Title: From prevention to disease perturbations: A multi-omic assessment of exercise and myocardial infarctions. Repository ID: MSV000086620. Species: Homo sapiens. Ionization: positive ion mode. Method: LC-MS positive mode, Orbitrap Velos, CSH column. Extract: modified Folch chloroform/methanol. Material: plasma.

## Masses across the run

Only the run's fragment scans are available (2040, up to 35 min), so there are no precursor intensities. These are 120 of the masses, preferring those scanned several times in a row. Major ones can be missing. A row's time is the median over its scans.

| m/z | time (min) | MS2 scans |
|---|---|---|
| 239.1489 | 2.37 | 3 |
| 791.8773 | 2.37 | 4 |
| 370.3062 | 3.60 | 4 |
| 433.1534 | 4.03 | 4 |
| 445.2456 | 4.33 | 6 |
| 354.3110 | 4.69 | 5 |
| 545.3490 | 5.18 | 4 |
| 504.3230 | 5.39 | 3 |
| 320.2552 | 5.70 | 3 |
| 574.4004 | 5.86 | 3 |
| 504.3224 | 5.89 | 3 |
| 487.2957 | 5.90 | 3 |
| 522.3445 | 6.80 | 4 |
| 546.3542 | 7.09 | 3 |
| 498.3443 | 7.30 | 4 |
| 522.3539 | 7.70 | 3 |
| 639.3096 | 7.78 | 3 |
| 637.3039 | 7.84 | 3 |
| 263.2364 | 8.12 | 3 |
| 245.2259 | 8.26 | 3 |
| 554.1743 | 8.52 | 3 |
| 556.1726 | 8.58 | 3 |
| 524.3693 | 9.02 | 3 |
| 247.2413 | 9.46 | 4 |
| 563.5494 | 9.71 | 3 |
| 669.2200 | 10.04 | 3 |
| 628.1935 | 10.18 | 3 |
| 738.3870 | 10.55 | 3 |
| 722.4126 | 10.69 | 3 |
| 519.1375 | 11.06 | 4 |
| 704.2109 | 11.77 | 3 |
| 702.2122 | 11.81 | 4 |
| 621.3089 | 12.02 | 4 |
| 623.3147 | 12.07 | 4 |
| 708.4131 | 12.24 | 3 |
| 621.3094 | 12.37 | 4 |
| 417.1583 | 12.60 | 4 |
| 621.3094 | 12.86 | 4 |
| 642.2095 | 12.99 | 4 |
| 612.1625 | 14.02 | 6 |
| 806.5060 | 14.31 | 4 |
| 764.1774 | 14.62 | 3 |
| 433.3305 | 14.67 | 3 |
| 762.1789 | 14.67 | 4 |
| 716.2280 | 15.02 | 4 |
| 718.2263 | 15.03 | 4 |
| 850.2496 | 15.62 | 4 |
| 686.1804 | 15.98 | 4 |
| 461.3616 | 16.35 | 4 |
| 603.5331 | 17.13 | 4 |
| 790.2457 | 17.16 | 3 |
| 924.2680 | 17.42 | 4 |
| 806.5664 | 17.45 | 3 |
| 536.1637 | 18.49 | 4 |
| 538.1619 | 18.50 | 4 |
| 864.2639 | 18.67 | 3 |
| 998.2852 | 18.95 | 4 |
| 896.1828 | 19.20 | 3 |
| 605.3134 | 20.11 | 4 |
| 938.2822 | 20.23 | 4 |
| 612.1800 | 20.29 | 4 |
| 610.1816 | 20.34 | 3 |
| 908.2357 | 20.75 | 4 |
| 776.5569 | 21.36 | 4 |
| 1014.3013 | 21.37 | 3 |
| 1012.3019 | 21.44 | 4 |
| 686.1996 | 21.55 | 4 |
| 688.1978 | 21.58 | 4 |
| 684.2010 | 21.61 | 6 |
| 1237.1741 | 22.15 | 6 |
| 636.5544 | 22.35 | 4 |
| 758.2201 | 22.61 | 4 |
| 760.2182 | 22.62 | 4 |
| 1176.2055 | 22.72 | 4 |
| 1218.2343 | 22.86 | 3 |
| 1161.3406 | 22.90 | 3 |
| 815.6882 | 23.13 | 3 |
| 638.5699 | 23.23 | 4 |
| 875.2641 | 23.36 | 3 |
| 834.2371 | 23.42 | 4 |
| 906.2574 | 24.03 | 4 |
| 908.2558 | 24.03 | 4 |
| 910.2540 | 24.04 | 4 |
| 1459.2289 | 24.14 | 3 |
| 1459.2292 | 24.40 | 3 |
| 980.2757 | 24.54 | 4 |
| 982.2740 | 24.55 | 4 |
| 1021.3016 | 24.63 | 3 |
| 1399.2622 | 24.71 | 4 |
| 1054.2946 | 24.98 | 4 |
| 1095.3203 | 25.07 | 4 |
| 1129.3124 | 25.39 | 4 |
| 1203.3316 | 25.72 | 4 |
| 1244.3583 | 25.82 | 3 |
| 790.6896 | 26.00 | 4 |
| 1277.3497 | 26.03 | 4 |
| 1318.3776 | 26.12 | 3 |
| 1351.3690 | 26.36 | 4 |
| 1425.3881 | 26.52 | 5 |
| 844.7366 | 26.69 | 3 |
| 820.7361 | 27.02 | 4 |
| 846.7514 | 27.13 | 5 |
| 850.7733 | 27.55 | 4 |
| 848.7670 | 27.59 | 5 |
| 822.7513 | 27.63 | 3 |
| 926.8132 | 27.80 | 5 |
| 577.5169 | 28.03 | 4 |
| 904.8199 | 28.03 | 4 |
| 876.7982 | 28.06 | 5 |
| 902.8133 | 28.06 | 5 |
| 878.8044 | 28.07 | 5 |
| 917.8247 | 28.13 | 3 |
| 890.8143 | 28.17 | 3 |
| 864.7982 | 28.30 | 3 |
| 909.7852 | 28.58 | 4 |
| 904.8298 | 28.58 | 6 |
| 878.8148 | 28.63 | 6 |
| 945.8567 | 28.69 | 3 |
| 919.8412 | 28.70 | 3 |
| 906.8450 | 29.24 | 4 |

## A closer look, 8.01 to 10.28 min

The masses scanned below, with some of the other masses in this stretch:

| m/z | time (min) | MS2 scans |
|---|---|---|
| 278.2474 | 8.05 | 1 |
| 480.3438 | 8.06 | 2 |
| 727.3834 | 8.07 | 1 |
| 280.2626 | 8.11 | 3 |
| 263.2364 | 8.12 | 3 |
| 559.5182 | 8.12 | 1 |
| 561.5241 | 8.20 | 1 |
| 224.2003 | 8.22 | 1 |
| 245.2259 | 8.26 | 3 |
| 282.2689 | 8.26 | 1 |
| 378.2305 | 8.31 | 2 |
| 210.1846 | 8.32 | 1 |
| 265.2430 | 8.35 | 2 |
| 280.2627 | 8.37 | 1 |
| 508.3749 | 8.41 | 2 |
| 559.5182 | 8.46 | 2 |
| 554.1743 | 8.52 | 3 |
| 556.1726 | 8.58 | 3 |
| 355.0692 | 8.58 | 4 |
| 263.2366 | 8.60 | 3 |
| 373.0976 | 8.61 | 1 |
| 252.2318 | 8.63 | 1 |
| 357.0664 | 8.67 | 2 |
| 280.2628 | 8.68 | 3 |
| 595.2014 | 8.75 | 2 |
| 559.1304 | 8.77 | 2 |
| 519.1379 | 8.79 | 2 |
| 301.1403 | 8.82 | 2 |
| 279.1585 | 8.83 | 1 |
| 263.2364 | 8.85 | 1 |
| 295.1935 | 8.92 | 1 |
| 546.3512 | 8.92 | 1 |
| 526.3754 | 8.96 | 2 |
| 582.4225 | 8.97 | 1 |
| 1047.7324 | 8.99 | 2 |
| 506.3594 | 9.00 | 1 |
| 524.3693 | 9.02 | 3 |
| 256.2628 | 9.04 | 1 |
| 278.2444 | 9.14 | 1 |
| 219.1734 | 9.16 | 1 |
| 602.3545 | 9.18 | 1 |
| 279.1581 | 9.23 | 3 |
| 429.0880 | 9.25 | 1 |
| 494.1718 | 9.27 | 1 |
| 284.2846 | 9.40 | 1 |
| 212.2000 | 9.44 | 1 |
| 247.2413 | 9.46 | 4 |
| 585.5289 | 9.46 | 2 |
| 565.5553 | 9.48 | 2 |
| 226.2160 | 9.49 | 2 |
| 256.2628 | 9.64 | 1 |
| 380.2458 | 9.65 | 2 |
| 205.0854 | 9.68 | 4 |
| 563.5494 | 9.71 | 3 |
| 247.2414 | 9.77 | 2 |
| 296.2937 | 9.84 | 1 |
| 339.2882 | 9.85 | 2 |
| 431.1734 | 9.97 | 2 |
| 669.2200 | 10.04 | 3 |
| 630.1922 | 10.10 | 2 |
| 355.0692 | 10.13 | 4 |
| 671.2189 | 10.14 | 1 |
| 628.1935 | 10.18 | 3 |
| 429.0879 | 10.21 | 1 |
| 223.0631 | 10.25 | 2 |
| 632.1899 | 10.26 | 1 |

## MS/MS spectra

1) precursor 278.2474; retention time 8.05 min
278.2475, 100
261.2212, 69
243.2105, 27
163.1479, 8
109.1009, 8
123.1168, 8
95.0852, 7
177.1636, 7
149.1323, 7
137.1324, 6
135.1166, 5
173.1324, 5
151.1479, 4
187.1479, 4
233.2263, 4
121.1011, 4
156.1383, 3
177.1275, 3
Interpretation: Fragment formulas: 261.2212 C18H29O+, 243.2105 C18H27+, 163.1479 C12H19+, 123.1168 C9H15+, 109.1009 C8H13+, 95.0852 C7H11+. Composition C18H32NO+; not identified further.

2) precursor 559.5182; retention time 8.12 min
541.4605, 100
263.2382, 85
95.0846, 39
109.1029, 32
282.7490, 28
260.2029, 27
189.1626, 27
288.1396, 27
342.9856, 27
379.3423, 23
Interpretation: Tentative composition C36H67N2O2+. This scan alone may not settle the call.

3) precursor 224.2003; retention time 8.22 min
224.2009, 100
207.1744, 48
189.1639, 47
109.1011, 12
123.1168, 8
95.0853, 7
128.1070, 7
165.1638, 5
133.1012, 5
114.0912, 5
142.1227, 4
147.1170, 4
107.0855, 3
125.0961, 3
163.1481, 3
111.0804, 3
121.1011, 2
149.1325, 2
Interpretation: Peaks explained: 207.1744 C14H23O+, 189.1639 C14H21+, 109.1011 C8H13+. Tentatively the lipid FA 14:2 amide (C14H25NO, [M+H]+).

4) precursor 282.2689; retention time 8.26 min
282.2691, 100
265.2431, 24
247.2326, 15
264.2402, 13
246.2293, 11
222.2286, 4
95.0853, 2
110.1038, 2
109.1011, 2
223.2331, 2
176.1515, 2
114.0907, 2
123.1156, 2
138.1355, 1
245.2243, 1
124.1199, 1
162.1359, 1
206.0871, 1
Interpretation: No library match. No formula scored well. Losses from the precursor: NH3 to 265.2431, H2O + NH3 to 247.2326.

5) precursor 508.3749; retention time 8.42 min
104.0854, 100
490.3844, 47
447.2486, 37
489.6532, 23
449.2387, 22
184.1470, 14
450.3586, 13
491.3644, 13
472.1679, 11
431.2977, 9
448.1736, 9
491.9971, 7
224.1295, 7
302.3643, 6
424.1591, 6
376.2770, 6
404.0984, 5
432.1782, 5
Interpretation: Tentative composition C26H55NO6P+. This scan alone may not settle the call. Some main peaks are unassigned, so the spectrum may be mixed.

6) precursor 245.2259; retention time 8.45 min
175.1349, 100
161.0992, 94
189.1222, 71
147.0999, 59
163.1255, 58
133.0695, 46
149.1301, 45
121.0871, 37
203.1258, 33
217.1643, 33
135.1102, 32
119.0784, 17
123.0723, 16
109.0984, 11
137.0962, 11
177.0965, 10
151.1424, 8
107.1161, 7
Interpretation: Tentative composition C18H29+. Another ion of the same compound would help confirm this. Some main peaks are unassigned, so the spectrum may be mixed.

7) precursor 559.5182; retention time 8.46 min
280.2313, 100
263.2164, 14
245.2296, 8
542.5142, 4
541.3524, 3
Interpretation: Tentative composition C36H67N2O2+. Another ion of the same compound would help confirm this. Some main peaks are unassigned, so the spectrum may be mixed.

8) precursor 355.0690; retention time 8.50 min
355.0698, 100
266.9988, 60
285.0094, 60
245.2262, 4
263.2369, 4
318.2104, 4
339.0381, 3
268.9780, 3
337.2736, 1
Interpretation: Likely siloxane background ion.

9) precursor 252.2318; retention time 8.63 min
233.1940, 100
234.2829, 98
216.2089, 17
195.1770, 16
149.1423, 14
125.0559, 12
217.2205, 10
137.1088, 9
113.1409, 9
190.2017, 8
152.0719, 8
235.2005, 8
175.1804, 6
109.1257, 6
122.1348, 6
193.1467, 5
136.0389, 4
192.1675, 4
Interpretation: Tentative composition C16H30NO+. This scan alone may not settle the call.

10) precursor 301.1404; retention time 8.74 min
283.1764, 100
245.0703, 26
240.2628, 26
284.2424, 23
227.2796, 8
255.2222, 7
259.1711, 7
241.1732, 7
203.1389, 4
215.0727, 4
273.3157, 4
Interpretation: Composition C16H22NaO4+; not identified further. Another ion of the same compound would help confirm this.

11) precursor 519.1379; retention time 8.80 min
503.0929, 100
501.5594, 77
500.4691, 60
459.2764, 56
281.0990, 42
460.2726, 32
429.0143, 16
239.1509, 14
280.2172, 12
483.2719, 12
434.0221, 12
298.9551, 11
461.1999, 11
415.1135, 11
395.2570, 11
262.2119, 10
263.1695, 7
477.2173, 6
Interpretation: Likely siloxane background ion. This scan alone may not settle the call.

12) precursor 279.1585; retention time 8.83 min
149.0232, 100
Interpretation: Likely formula C16H22O4 ([M+H]+, ion C16H23O4+). Class: Benzene and substituted derivatives. This scan alone may not settle the call.
Possible structures for C16H22O4 [M+H]+ (probability):
- 0.25 Diisobutyl phthalate, CC(C)COC(=O)c1ccccc1C(=O)OCC(C)C
- 0.06 Dibutyl phthalate, CCCCOC(=O)c1ccccc1C(=O)OCCCC
- 0.04 Octyl hydrogen phthalate, CCCCCCCCOC(=O)c1ccccc1C(=O)O
- 0.65 none of these

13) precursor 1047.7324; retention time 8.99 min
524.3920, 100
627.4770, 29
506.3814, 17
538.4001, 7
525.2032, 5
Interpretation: Composition C52H109N2O14P2+; not identified further. This scan alone may not settle the call. Some main peaks are unassigned, so the spectrum may be mixed.

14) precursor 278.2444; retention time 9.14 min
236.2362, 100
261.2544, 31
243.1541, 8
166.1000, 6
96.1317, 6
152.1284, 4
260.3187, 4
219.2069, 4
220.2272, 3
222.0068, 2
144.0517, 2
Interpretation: Tentative composition C16H33NNaO+. Another ion of the same compound would help confirm this.

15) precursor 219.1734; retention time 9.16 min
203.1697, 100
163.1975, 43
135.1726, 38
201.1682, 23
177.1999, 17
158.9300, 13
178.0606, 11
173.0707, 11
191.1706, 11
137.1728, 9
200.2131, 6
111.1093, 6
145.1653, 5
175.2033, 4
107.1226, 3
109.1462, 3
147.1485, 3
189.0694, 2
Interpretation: Tentative composition C15H23O+. This scan alone may not settle the call. Some main peaks are unassigned, so the spectrum may be mixed.

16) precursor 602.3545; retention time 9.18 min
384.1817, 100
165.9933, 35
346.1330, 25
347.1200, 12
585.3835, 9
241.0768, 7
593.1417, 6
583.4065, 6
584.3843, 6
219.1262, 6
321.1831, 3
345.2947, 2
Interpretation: [M+Na]+ of C34H49N3O5, probably Cn1c(=O)n(Cc2cc(C(C)(C)C)c(O)c(C(C)(C)C)c2)c(=O)n(Cc2cc(C(C)(C)C)c(O)c(C(C)(C)C)c2)c1=O. Class: Benzene and substituted derivatives. This scan alone may not settle the call.
Possible structures for C34H49N3O5 [M+Na]+ (probability):
- 0.73 Cn1c(=O)n(Cc2cc(C(C)(C)C)c(O)c(C(C)(C)C)c2)c(=O)n(Cc2cc(C(C)(C)C)c(O)c(C(C)(C)C)c2)c1=O
- 0.27 none of these

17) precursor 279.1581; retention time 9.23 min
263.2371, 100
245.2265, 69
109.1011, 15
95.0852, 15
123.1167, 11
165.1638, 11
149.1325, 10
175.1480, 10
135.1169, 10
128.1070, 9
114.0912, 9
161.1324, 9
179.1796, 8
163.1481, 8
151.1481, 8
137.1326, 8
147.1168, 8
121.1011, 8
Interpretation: Fragments: 175.1480 C13H19+, 165.1638 C12H21+, 149.1325 C11H17+, 123.1167 C9H15+, 109.1011 C8H13+, 95.0852 C7H11+. Likely formula C16H22O4 ([M+H]+, ion C16H23O4+). Some main peaks are unassigned, so the spectrum may be mixed.

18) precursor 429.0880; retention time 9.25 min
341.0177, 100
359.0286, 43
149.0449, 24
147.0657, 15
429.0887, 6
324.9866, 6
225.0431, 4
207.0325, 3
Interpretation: Likely siloxane background ion.

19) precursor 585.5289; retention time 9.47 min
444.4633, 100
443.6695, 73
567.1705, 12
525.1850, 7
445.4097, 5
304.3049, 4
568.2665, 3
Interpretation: Composition C36H70N2NaO2+; not identified further. Another ion of the same compound would help confirm this.

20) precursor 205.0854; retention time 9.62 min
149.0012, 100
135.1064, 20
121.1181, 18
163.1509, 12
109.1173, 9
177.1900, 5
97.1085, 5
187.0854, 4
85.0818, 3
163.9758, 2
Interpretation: Composition C12H13O3+; not identified further. This scan alone may not settle the call. Some main peaks are unassigned, so the spectrum may be mixed.

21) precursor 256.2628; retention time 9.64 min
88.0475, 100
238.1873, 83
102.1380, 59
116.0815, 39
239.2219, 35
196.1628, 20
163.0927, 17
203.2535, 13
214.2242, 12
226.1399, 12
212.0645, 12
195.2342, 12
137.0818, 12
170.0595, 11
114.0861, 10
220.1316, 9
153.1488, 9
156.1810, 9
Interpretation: Tentative composition C16H34NO+.

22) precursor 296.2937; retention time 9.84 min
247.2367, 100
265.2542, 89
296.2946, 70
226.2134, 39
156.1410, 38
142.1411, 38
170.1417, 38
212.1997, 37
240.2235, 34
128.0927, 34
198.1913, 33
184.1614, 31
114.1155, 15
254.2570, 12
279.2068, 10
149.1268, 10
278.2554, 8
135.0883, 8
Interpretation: Tentative composition C19H38NO+. This scan alone may not settle the call. Some main peaks are unassigned, so the spectrum may be mixed.

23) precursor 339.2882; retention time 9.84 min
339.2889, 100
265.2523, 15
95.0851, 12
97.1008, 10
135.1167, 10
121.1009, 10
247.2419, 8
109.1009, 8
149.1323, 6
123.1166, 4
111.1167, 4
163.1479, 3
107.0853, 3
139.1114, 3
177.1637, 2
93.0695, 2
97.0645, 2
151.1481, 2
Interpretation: Likely formula C21H40O4 ([M+H-H2O]+, ion C21H39O3+).

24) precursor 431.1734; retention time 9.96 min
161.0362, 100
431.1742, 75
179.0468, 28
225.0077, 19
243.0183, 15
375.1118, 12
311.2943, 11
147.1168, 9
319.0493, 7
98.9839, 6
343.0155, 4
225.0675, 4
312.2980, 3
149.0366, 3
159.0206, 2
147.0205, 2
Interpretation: Fragments: 375.1118 C16H25O6P2+, 243.0183 C6H13O6P2+, 225.0077 C6H11O5P2+, 161.0362 C6H10O3P+. Tentative composition C20H33O6P2+.
Possible structures for C20H32O6P2 [M+H]+ (probability):
- 0.18 COP1OCC2(CO1)COP(Oc1ccc(C(C)(C)C)cc1C(C)(C)C)OC2 (in silico)
- 0.82 none of these

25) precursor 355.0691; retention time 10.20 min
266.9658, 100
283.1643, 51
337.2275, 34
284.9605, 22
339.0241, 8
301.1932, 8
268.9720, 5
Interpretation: Likely siloxane background ion. This scan alone may not settle the call.

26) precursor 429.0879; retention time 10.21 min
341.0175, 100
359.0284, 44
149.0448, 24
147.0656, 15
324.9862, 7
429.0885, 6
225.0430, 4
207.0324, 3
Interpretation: Likely siloxane background ion.

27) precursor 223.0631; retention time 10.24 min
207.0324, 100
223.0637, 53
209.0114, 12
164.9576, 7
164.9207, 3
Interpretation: Likely siloxane background ion.

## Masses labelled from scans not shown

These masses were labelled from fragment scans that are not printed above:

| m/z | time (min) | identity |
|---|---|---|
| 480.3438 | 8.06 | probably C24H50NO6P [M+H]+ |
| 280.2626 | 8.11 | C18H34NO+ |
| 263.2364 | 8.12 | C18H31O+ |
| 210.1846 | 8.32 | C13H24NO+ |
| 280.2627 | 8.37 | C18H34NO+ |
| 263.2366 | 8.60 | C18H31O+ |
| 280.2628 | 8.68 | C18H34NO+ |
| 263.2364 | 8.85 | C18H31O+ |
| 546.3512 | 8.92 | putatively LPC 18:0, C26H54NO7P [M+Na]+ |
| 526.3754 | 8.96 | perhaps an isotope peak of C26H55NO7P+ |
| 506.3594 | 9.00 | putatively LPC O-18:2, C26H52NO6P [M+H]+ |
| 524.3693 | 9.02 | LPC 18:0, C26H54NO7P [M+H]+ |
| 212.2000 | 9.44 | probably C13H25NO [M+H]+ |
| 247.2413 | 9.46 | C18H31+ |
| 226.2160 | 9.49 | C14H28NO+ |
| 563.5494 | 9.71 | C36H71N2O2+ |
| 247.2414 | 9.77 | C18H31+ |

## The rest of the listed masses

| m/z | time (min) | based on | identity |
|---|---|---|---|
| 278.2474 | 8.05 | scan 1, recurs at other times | C18H32NO+ (perhaps background, or a peak's tail) |
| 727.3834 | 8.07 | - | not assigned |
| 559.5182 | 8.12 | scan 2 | tentatively C36H67N2O2+ |
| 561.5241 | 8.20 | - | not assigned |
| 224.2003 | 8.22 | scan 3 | tentatively FA 14:2 amide, C14H25NO [M+H]+ |
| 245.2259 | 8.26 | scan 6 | tentatively C18H29+ (the spectrum may be mixed) |
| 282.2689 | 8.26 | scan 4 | not assigned |
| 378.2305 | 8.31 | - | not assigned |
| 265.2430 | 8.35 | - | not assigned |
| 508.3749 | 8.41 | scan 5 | tentatively C26H55NO6P+ (the spectrum may be mixed) |
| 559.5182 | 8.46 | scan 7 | tentatively C36H67N2O2+ (the spectrum may be mixed) |
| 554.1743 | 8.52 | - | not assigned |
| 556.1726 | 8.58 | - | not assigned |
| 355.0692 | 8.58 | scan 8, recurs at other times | probably a siloxane background ion (perhaps background, or a peak's tail) |
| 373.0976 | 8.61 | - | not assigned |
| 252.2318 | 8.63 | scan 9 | tentatively C16H30NO+ |
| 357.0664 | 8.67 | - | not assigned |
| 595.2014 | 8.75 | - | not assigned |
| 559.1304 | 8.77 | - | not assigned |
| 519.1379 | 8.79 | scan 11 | probably a siloxane background ion |
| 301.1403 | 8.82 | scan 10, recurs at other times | probably C16H22NaO4+ (perhaps background, or a peak's tail) |
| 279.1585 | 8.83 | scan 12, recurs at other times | probably C16H22O4 [M+H]+ (perhaps background, or a peak's tail) |
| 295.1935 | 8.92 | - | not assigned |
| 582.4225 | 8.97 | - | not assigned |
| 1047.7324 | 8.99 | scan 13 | probably C52H109N2O14P2+ (the spectrum may be mixed) |
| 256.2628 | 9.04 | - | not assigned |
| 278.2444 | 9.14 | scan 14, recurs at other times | tentatively C16H33NNaO+ (perhaps background, or a peak's tail) |
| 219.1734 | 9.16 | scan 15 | tentatively C15H23O+ (the spectrum may be mixed) |
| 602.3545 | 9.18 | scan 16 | likely Cn1c(=O)n(Cc2cc(C(C)(C)C)c(O)c(C(C)(C)C)c2)c(=O)n(Cc2cc(C(C)(C)C)c(O)c(C(C)(C)C)c2)c1=O, C34H49N3O5 [M+Na]+, usually a lab contaminant |
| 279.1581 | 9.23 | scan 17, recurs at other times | probably C16H22O4 [M+H]+ (the spectrum may be mixed) (perhaps background, or a peak's tail) |
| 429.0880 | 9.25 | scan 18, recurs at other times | probably a siloxane background ion (perhaps background, or a peak's tail) |
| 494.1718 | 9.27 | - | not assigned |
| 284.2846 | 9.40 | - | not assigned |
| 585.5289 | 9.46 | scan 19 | probably C36H70N2NaO2+ |
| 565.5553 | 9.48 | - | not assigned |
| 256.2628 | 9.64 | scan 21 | tentatively C16H34NO+ |
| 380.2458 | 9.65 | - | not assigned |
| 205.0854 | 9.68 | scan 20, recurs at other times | probably C12H13O3+ (the spectrum may be mixed) (perhaps background, or a peak's tail) |
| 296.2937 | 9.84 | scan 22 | tentatively C19H38NO+ (the spectrum may be mixed) |
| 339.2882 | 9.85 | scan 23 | probably C21H40O4 [M+H-H2O]+ |
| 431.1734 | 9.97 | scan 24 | tentatively C20H33O6P2+ |
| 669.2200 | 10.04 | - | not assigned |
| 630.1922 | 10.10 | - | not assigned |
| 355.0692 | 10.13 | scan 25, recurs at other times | probably a siloxane background ion (perhaps background, or a peak's tail) |
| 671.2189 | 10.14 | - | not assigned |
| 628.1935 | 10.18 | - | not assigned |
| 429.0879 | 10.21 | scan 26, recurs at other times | probably a siloxane background ion (perhaps background, or a peak's tail) |
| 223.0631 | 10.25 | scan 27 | probably a siloxane background ion |
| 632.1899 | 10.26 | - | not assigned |